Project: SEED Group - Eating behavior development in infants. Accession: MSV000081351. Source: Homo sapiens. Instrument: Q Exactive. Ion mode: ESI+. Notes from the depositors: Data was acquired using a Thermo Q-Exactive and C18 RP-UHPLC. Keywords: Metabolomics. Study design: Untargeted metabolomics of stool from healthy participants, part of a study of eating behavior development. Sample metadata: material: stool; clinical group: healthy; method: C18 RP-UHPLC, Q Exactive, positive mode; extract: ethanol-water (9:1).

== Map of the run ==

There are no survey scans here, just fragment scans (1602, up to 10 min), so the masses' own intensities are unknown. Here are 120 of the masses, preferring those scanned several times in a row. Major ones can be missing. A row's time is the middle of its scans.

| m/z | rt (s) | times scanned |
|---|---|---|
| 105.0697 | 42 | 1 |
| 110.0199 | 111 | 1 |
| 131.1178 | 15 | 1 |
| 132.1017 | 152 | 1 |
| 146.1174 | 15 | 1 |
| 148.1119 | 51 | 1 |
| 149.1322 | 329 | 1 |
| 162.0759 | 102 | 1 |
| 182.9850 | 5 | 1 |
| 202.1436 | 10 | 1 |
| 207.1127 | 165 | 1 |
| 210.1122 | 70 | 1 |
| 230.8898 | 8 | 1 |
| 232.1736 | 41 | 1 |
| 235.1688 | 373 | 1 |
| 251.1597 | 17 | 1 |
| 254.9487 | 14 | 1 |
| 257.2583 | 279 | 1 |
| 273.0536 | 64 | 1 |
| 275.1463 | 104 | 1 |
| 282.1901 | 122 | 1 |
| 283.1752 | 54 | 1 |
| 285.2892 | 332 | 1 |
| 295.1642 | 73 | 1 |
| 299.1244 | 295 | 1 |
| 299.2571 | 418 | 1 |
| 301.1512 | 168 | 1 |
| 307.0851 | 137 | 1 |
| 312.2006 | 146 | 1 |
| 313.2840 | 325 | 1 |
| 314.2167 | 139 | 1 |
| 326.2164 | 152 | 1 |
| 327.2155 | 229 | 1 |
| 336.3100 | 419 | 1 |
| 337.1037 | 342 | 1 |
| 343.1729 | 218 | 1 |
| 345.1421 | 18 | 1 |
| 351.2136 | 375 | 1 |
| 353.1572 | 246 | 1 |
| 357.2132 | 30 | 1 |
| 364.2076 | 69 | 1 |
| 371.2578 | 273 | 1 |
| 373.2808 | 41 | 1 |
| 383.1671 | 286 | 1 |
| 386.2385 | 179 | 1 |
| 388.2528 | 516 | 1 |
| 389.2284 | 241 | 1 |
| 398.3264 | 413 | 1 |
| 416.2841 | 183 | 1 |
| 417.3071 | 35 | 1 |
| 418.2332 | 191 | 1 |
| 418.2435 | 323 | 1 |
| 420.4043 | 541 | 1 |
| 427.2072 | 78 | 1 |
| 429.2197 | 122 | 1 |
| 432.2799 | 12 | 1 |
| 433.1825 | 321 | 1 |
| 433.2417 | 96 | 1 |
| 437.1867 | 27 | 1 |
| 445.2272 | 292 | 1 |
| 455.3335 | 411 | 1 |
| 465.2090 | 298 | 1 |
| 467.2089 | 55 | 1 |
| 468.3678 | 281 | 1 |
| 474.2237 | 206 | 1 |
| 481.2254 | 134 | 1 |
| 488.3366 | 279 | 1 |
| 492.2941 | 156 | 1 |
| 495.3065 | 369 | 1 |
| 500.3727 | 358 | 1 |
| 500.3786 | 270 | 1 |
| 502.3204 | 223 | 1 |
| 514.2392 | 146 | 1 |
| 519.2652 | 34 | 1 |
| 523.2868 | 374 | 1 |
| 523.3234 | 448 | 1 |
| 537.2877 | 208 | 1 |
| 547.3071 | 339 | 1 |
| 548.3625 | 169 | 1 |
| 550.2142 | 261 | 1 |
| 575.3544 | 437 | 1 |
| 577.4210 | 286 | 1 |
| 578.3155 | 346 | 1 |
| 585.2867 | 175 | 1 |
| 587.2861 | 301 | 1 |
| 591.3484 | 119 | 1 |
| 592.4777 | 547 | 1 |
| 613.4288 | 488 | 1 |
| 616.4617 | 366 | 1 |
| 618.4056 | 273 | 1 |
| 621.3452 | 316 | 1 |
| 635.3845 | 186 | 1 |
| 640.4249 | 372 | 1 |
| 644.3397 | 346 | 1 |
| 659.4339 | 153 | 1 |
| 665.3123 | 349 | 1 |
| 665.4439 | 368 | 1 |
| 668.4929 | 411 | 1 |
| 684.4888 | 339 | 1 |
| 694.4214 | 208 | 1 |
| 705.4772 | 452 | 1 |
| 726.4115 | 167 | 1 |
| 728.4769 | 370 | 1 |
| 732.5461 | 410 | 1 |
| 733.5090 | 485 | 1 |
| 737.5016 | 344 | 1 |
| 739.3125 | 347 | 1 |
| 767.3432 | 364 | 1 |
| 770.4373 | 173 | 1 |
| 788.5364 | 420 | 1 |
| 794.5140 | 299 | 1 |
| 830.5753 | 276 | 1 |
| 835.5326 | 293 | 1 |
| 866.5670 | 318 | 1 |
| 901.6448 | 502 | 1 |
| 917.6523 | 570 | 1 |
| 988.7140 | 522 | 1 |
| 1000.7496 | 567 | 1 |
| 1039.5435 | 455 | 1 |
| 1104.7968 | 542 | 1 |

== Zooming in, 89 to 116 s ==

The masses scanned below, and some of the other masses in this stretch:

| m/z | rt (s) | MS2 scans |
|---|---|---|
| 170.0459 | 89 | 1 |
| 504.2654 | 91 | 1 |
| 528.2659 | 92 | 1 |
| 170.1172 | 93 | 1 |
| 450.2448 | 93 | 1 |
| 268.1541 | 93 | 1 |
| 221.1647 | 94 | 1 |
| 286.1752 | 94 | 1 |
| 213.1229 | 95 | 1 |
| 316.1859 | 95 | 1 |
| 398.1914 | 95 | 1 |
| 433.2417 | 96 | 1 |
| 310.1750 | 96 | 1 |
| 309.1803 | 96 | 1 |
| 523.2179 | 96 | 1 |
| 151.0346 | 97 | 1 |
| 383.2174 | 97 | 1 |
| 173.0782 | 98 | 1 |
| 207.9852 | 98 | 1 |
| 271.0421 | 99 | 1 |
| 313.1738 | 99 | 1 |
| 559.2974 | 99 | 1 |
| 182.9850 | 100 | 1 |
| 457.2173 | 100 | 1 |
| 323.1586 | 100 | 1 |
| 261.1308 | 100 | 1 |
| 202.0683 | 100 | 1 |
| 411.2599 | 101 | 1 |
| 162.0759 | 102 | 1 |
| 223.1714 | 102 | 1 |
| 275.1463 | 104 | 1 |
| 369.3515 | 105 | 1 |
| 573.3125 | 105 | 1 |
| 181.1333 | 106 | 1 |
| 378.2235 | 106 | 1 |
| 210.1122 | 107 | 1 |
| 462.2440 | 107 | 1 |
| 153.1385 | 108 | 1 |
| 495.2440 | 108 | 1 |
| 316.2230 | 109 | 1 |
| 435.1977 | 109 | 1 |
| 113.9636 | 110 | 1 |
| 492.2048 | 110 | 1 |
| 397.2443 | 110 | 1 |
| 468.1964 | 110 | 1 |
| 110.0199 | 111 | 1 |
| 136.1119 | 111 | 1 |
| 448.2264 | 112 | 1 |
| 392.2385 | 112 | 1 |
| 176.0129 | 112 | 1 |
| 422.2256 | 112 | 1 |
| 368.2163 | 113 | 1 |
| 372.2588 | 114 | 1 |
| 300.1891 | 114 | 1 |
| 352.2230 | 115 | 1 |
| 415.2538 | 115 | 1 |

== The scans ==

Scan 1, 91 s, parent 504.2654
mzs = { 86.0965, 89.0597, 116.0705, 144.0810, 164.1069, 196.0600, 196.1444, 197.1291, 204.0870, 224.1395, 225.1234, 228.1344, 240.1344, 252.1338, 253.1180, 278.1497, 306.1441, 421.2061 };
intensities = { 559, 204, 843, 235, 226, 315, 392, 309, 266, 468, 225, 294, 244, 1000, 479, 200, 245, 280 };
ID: Low-mass fragments fit 164.1069 C10H14NO+, 144.0810 C10H10N+, 116.0705 C5H10NO2+, 89.0597 C4H9O2+, 86.0965 C5H12N+. No confident formula. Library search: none.

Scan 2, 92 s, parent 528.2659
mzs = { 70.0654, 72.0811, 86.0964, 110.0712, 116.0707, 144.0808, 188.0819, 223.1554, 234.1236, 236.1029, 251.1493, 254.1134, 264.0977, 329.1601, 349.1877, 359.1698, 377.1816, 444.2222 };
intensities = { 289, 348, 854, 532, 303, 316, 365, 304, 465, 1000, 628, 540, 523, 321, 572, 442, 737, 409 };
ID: Ion C23H38N5O9+, likely [M+H]+ of C23H37N5O9; structure open. Confidence 0.89. Likely class: Carboxylic acids and derivatives.
Assigned peaks:
- 359.1698 C17H27O8+
- 349.1877 C17H25N4O4+
- 329.1601 C16H25O7+
- 264.0977 C12H14N3O4+
- 254.1134 C11H16N3O4+
- 236.1029 C11H14N3O3+
- 234.1236 C12H16N3O2+
- 223.1554 C11H19N4O+
- 188.0819 C10H10N3O+
- 144.0808 C10H10N+
- 116.0707 C5H10NO2+
- 110.0712 C5H8N3+
- 86.0964 C5H12N+
- 72.0811 C4H10N+
- 70.0654 C4H8N+
Possible structures for C23H37N5O9 [M+H]+ (probability):
- CC(C)CC(NC(=O)C(Cc1cnc[nH]1)NCC(=O)C(O)C(O)C(O)CO)C(=O)N1CCCC1C(=O)O (in silico), p=0.15
- CCC(C)C(NC(=O)C(Cc1cnc[nH]1)NCC(=O)C(O)C(O)C(O)CO)C(=O)N1CCCC1C(=O)O (in silico), p=0.05
- none of these, p=0.80

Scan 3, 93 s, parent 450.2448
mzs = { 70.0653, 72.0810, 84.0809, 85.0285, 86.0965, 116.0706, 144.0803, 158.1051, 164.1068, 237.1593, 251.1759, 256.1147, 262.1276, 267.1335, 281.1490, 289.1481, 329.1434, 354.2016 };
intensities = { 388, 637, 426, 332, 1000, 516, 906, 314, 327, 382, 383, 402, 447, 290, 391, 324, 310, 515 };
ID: Low-mass fragments fit 164.1068 C10H14NO+, 144.0803 C10H10N+, 116.0706 C5H10NO2+, 86.0965 C5H12N+, 85.0285 C4H5O2+, 84.0809 C5H10N+, 72.0810 C4H10N+, 70.0653 C4H8N+. No confident formula. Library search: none.

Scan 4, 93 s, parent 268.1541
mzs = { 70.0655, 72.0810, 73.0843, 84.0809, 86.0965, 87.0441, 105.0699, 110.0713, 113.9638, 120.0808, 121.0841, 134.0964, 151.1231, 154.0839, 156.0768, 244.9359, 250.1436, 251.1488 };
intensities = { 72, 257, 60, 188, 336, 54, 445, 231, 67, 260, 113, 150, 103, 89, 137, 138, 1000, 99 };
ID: Tentative composition C14H22NO4+. Confidence 0.86.
Assigned peaks:
- 250.1436 C14H20NO3+ loss of H2O
- 134.0964 C9H12N+
- 120.0808 C8H10N+
- 105.0699 C8H9+
- 87.0441 C4H7O2+
- 86.0965 C5H12N+
- 84.0809 C5H10N+
- 72.0810 C4H10N+
- 70.0655 C4H8N+

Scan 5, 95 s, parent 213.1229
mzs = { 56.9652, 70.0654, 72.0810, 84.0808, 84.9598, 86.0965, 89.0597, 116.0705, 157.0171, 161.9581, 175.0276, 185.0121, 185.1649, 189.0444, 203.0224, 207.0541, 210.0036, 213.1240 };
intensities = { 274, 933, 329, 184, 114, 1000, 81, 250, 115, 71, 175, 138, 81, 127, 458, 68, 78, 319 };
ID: Ion C10H17N2O3+, likely [M+H]+ of C10H16N2O3; structure open. Confidence 0.79.
Assigned peaks:
- 213.1240 C10H17N2O3+ (precursor)
- 116.0705 C5H10NO2+ loss of C5H7NO
- 89.0597 C4H9O2+
- 86.0965 C5H12N+
- 84.0808 C5H10N+
- 72.0810 C4H10N+
- 70.0654 C4H8N+

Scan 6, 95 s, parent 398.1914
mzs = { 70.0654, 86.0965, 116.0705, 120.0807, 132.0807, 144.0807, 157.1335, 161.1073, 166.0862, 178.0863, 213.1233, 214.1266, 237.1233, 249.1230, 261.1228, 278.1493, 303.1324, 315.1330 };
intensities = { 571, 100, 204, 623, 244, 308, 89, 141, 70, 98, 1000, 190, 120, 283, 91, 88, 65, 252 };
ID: Ranked ion formulas (unconfirmed): C18H28N3O7+ 0.52. Top candidate: [M+H]+ of C18H27N3O7. If C18H28N3O7+: fragments: 315.1330 C17H19N2O4+, 278.1493 C14H20N3O3+, 261.1228 C14H17N2O3+, 249.1230 C13H17N2O3+, 237.1233 C12H17N2O3+, 213.1233 C10H17N2O3+, 178.0863 C10H12NO2+, 166.0862 C9H12NO2+, 161.1073 C10H13N2+, 157.1335 C8H17N2O+, 144.0807 C10H10N+, 132.0807 C9H10N+, 120.0807 C8H10N+, 116.0705 C5H10NO2+, 86.0965 C5H12N+, 70.0654 C4H8N+. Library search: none.

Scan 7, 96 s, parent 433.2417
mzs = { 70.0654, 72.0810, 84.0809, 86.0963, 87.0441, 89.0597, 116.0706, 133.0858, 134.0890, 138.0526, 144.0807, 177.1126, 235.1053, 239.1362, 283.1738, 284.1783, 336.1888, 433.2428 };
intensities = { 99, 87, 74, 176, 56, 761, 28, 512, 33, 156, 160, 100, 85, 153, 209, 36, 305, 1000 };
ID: Tentatively CC(C)C(N)C(=O)NC(C(=O)N1CCCC1C(=O)N1CCCC1C(=O)O)C(C)C or a related isomer (C20H34N4O5, [M+Na]+). Another ion of the same compound would help confirm this. Confidence 0.54.
Assigned peaks:
- 433.2428 C20H34N4NaO5+ (precursor)
- 336.1888 C15H27N3NaO4+ loss of C5H7NO
- 283.1738 C11H24N4NaO3+
- 239.1362 C10H20N2NaO3+
- 235.1053 C10H16N2NaO3+
- 144.0807 C10H10N+
- 138.0526 C5H9NNaO2+
- 87.0441 C4H7O2+
- 86.0963 C5H12N+
- 84.0809 C5H10N+
- 72.0810 C4H10N+
- 70.0654 C4H8N+

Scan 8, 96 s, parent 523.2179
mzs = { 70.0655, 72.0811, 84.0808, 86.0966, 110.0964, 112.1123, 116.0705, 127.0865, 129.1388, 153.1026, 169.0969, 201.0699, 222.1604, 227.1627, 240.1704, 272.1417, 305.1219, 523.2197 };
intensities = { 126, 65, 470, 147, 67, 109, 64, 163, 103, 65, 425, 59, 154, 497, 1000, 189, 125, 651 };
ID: Low-mass fragments fit 169.0969 C8H13N2O2+, 153.1026 C8H13N2O+, 129.1388 C7H17N2+, 127.0865 C6H11N2O+, 116.0705 C5H10NO2+, 112.1123 C7H14N+, 110.0964 C7H12N+, 86.0966 C5H12N+, 84.0808 C5H10N+, 72.0811 C4H10N+, 70.0655 C4H8N+. Ranked ion formulas (unconfirmed): C27H31N4O7+ 0.08. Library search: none.

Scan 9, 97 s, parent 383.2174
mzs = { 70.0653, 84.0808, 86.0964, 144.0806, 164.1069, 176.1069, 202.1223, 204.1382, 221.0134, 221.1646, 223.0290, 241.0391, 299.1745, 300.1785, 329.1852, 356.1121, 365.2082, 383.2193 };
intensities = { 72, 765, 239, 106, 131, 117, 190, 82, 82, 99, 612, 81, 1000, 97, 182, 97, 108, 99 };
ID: Losses from the precursor: H2O to 365.2082, 3 H2O to 329.1852. Low-mass fragments fit 164.1069 C10H14NO+, 144.0806 C10H10N+, 86.0964 C5H12N+, 84.0808 C5H10N+, 70.0653 C4H8N+. No confident formula. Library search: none.

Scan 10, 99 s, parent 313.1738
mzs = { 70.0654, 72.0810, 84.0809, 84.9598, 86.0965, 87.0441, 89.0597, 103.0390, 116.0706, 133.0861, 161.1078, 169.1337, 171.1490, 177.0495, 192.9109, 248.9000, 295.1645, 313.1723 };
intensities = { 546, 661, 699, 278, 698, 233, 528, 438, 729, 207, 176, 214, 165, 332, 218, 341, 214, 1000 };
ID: Losses from the precursor: H2O to 295.1645. Low-mass fragments fit 171.1490 C9H19N2O+, 169.1337 C9H17N2O+, 161.1078 C10H13N2+, 116.0706 C5H10NO2+, 103.0390 C4H7O3+, 89.0597 C4H9O2+, 87.0441 C4H7O2+, 86.0965 C5H12N+, 84.0809 C5H10N+, 72.0810 C4H10N+, 70.0654 C4H8N+. No confident formula. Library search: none.

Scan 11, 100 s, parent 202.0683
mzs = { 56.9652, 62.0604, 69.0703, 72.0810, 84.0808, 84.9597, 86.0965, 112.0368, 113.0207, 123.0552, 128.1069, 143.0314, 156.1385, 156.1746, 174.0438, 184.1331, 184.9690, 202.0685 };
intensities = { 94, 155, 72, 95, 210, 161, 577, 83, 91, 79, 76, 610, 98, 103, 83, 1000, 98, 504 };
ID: Ion formula C6H13NNaO5+; adduct and structure open. Another ion of the same compound would help confirm this. Confidence 0.91.
Assigned peaks:
- 202.0685 C6H13NNaO5+ (precursor)
- 143.0314 C4H8NaO4+ loss of C2H5NO
- 113.0207 C3H6NaO3+ loss of C3H7NO2
- 112.0368 C3H7NNaO2+ loss of C3H6O3
- 84.0808 C5H10N+
- 72.0810 C4H10N+
- 69.0703 C5H9+
- 62.0604 C2H8NO+

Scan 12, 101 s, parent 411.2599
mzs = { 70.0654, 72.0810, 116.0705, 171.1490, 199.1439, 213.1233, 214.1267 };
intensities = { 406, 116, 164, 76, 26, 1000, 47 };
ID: Elutes with scan 7, and together they fit one molecule, C20H34N4O5, as [M+Na]+ there and [M+H]+ here. Likely CC(C)C(N)C(=O)NC(C(=O)N1CCCC1C(=O)N1CCCC1C(=O)O)C(C)C or a close isomer (C20H34N4O5, [M+H]+). Confidence 0.76. Likely class: Polypeptides.
Assigned peaks:
- 213.1233 C10H17N2O3+
- 171.1490 C9H19N2O+
- 116.0705 C5H10NO2+
- 72.0810 C4H10N+
- 70.0654 C4H8N+

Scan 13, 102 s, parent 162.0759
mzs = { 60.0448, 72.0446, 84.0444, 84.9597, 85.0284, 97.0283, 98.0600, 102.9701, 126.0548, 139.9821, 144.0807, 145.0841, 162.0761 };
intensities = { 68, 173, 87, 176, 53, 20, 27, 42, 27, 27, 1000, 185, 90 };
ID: Tentative composition C6H12NO4+. Some main peaks are unassigned, so the spectrum may be mixed.

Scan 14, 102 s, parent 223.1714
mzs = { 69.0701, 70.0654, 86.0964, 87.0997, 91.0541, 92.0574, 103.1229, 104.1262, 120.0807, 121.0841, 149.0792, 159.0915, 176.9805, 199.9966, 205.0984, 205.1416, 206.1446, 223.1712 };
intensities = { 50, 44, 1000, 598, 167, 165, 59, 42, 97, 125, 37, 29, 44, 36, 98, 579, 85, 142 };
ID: Low-mass fragments fit 69.0701 C5H9+. No confident formula. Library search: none.

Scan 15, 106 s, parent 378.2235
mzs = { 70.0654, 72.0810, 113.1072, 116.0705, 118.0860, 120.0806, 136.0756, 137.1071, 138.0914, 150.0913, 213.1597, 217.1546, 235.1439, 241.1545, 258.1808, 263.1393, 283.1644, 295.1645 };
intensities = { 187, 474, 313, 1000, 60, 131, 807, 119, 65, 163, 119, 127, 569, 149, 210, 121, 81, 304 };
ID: Low-mass fragments fit 150.0913 C9H12NO+, 138.0914 C8H12NO+, 137.1071 C8H13N2+, 136.0756 C8H10NO+, 120.0806 C8H10N+, 118.0860 C5H12NO2+, 116.0705 C5H10NO2+, 113.1072 C6H13N2+, 72.0810 C4H10N+, 70.0654 C4H8N+. Ranked ion formulas (unconfirmed): C16H32N3O7+ 0.28. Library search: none.

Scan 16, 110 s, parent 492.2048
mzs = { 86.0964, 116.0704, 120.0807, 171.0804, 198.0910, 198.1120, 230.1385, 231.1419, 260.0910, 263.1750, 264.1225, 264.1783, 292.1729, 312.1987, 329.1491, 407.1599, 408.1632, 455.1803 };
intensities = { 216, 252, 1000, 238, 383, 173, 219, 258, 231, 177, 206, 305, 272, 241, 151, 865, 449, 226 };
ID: Low-mass fragments fit 120.0807 C8H10N+, 116.0704 C5H10NO2+, 86.0964 C5H12N+. No confident formula. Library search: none.

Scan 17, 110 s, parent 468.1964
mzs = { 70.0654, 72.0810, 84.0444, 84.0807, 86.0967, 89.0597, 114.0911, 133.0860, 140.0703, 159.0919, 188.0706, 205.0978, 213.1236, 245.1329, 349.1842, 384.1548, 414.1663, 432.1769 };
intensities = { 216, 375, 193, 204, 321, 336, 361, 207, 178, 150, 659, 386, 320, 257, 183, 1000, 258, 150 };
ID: Ion C21H30N3O9+, likely [M+H]+ of C21H29N3O9; structure open. A better scan would help confirm this. Confidence 0.70.
Assigned peaks:
- 432.1769 C21H26N3O7+ loss of 2 H2O
- 414.1663 C21H24N3O6+ loss of 3 H2O
- 384.1548 C20H22N3O5+
- 245.1329 C19H17+
- 213.1236 C10H17N2O3+
- 205.0978 C11H13N2O2+
- 188.0706 C11H10NO2+
- 159.0919 C10H11N2+
- 140.0703 C7H10NO2+
- 114.0911 C6H12NO+
- 89.0597 C4H9O2+
- 86.0967 C5H12N+
- 84.0807 C5H10N+
- 84.0444 C4H6NO+
- 72.0810 C4H10N+
- 70.0654 C4H8N+
Possible structures for C21H29N3O9 [M+H]+ (probability):
- CC(O)C(NCC(=O)C(O)C(O)C(O)CO)C(=O)NC(Cc1c[nH]c2ccccc12)C(=O)O (in silico), p=0.10
- none of these, p=0.90

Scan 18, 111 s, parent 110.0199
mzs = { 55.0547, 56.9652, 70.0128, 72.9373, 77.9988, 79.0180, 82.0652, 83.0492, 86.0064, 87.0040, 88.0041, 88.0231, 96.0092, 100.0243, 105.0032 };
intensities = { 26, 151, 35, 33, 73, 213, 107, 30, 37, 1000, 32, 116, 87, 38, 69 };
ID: Likely inorganic or metal-containing ion. A better scan would help confirm this. Confidence 0.89.

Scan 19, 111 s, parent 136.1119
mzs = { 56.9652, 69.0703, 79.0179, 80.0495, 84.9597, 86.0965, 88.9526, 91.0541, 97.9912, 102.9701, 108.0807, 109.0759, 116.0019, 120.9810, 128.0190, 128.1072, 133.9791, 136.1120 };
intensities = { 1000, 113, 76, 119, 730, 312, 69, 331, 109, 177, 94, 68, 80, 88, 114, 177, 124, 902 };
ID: Tentative composition C9H14N+.

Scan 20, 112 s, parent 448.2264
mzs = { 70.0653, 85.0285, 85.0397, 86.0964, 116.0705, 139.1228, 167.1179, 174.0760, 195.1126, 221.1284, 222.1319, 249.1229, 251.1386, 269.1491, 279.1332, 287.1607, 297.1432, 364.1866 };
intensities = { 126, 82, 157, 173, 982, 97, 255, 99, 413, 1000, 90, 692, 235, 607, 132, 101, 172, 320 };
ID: Ion C19H34N3O9+, likely [M+H]+ of C19H33N3O9; structure open. Confidence 0.78.
Assigned peaks:
- 364.1866 C18H26N3O5+
- 297.1432 C14H21N2O5+
- 287.1607 C13H23N2O5+
- 269.1491 C13H21N2O4+
- 251.1386 C13H19N2O3+
- 221.1284 C12H17N2O2+
- 195.1126 C10H15N2O2+
- 174.0760 C7H12NO4+
- 167.1179 C9H15N2O+
- 139.1228 C8H15N2+
- 116.0705 C5H10NO2+
- 86.0964 C5H12N+
- 85.0397 C3H5N2O+
- 85.0285 C4H5O2+
- 70.0653 C4H8N+
Possible structures for C19H33N3O9 [M+H]+ (probability):
- CC(C)CC(NC(=O)CNCC(=O)C(O)C(O)C(O)CO)C(=O)N1CCCC1C(=O)O (in silico), p=0.12
- CCC(C)C(NC(=O)CNCC(=O)C(O)C(O)C(O)CO)C(=O)N1CCCC1C(=O)O (in silico), p=0.05
- none of these, p=0.83

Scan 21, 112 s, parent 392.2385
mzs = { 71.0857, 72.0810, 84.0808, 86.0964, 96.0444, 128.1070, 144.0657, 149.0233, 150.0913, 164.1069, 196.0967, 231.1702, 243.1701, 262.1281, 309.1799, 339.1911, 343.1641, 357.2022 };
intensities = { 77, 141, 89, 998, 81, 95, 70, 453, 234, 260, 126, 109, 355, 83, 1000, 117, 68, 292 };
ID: Losses from the precursor: H2O + NH3 to 357.2022. Low-mass fragments fit 164.1069 C10H14NO+, 150.0913 C9H12NO+, 144.0657 C6H10NO3+, 128.1070 C7H14NO+, 96.0444 C5H6NO+, 86.0964 C5H12N+, 84.0808 C5H10N+, 72.0810 C4H10N+, 71.0857 C5H11+. No confident formula. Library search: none.

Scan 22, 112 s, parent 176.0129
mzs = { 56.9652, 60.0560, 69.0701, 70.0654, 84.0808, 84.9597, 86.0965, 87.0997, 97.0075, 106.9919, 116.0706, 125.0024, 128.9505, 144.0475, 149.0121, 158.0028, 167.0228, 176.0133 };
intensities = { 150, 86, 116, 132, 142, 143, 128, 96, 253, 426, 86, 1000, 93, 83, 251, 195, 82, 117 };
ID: Likely calcium adduct ion: CaC6H6N3O+. Confidence 0.83.

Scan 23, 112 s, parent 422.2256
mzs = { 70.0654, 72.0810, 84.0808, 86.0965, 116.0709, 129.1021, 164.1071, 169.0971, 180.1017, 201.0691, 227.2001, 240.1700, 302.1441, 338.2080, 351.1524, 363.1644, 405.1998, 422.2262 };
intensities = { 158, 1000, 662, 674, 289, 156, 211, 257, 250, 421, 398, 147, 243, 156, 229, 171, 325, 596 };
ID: Losses from the precursor: NH3 to 405.1998. Ranked ion formulas (unconfirmed): C19H33N3NaO6+ 0.55. Top candidate: [M+Na]+ of C19H33N3O6. If C19H33N3NaO6+: fragment formulas: 405.1998 C19H30N2NaO6+, 351.1524 C15H24N2NaO6+, 338.2080 C17H28N3O4+, 240.1700 C12H22N3O2+, 227.2001 C14H27O2+, 201.0691 C16H9+, 180.1017 C10H14NO2+, 169.0971 C8H13N2O2+, 164.1071 C10H14NO+, 129.1021 C6H13N2O+, 116.0709 C5H10NO2+, 86.0965 C5H12N+, 84.0808 C5H10N+, 72.0810 C4H10N+, 70.0654 C4H8N+. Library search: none.

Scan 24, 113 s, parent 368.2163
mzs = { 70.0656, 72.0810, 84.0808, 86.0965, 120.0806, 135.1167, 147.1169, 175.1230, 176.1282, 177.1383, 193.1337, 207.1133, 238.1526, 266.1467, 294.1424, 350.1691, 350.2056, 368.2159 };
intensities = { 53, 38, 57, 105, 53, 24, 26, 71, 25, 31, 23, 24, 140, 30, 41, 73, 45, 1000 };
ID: Tentative composition C16H31N3NaO5+. A better scan would help confirm this. Confidence 0.74.
Assigned peaks:
- 368.2159 C16H31N3NaO5+ (precursor)
- 350.2056 C16H29N3NaO4+ loss of H2O
- 294.1424 C12H21N3NaO4+ loss of C4H10O
- 266.1467 C11H21N3NaO3+
- 238.1526 C10H21N3NaO2+
- 193.1337 C11H17N2O+
- 177.1383 C11H17N2+
- 175.1230 C11H15N2+
- 147.1169 C11H15+
- 135.1167 C10H15+
- 120.0806 C8H10N+
- 86.0965 C5H12N+
- 84.0808 C5H10N+
- 72.0810 C4H10N+
- 70.0656 C4H8N+

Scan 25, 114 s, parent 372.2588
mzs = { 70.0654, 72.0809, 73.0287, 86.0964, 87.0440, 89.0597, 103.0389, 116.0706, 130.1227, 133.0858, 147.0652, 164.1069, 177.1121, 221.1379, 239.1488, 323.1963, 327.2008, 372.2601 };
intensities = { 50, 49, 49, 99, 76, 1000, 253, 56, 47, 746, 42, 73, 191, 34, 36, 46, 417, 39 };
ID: Ion C16H38NO8+, likely [M+NH4]+ of C16H34O8; structure open. Confidence 0.85. Likely class: Organooxygen compounds.
Assigned peaks:
- 372.2601 C16H38NO8+ (precursor)
- 327.2008 C14H31O8+ loss of C2H7N
- 177.1121 C8H17O4+
- 164.1069 C10H14NO+
- 147.0652 C6H11O4+
- 103.0389 C4H7O3+
- 89.0597 C4H9O2+
- 87.0440 C4H7O2+
- 73.0287 C3H5O2+

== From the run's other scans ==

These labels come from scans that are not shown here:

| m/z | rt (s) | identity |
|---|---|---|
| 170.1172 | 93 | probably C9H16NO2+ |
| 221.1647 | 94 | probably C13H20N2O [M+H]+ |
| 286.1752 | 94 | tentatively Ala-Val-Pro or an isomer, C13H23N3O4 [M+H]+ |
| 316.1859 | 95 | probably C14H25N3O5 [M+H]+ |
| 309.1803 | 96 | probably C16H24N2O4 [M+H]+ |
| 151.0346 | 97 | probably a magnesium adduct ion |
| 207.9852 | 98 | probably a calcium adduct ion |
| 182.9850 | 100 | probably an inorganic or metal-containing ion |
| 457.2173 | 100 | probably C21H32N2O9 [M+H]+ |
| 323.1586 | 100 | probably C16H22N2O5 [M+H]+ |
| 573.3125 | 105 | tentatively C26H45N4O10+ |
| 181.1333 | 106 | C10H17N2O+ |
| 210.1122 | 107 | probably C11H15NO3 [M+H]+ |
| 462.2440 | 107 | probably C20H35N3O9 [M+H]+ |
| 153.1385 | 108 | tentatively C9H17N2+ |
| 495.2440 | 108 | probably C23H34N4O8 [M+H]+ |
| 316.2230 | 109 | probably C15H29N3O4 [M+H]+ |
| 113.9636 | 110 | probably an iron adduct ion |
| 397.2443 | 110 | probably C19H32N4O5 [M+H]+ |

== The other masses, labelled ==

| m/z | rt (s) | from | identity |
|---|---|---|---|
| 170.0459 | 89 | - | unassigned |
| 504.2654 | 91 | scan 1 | unassigned |
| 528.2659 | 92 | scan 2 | probably C23H37N5O9 [M+H]+ |
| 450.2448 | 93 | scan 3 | unassigned |
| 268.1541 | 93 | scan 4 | tentatively C14H22NO4+ |
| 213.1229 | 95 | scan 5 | probably C10H16N2O3 [M+H]+ |
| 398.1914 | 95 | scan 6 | unassigned |
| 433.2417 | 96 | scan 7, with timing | probably [M+Na]+ of the molecule that gives 411.2599 (C20H34N4O5) |
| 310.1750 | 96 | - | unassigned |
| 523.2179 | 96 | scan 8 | unassigned |
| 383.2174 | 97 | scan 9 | unassigned |
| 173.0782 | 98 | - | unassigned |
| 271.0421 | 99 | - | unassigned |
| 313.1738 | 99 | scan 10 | unassigned |
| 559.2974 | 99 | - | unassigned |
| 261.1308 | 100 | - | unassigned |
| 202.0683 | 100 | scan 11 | probably C6H13NNaO5+ |
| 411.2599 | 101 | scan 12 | likely CC(C)C(N)C(=O)NC(C(=O)N1CCCC1C(=O)N1CCCC1C(=O)O)C(C)C or an isomer, C20H34N4O5 [M+H]+ |
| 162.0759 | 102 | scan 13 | tentatively C6H12NO4+ (the spectrum may be mixed) |
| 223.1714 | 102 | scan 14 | unassigned |
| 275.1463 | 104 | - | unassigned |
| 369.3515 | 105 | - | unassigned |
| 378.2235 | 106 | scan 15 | unassigned |
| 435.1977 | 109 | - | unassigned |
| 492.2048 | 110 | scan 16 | unassigned |
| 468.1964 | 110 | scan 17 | probably C21H29N3O9 [M+H]+ |
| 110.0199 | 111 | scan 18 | probably an inorganic or metal-containing ion |
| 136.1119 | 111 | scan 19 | tentatively C9H14N+ |
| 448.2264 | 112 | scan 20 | probably C19H33N3O9 [M+H]+ |
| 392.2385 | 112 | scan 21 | unassigned |
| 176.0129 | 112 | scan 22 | probably a calcium adduct ion |
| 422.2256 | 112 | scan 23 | unassigned |
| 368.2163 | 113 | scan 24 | tentatively C16H31N3NaO5+ |
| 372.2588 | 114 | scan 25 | probably C16H34O8 [M+NH4]+ |
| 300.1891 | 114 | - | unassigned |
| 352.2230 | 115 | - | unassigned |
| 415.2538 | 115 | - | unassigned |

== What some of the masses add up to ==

- At 101 s, 2 masses probably come from one molecule, likely CC(C)C(N)C(=O)NC(C(=O)N1CCCC1C(=O)N1CCCC1C(=O)O)C(C)C or an isomer (C20H34N4O5): 411.2599 [M+H]+ and 433.2417 [M+Na]+.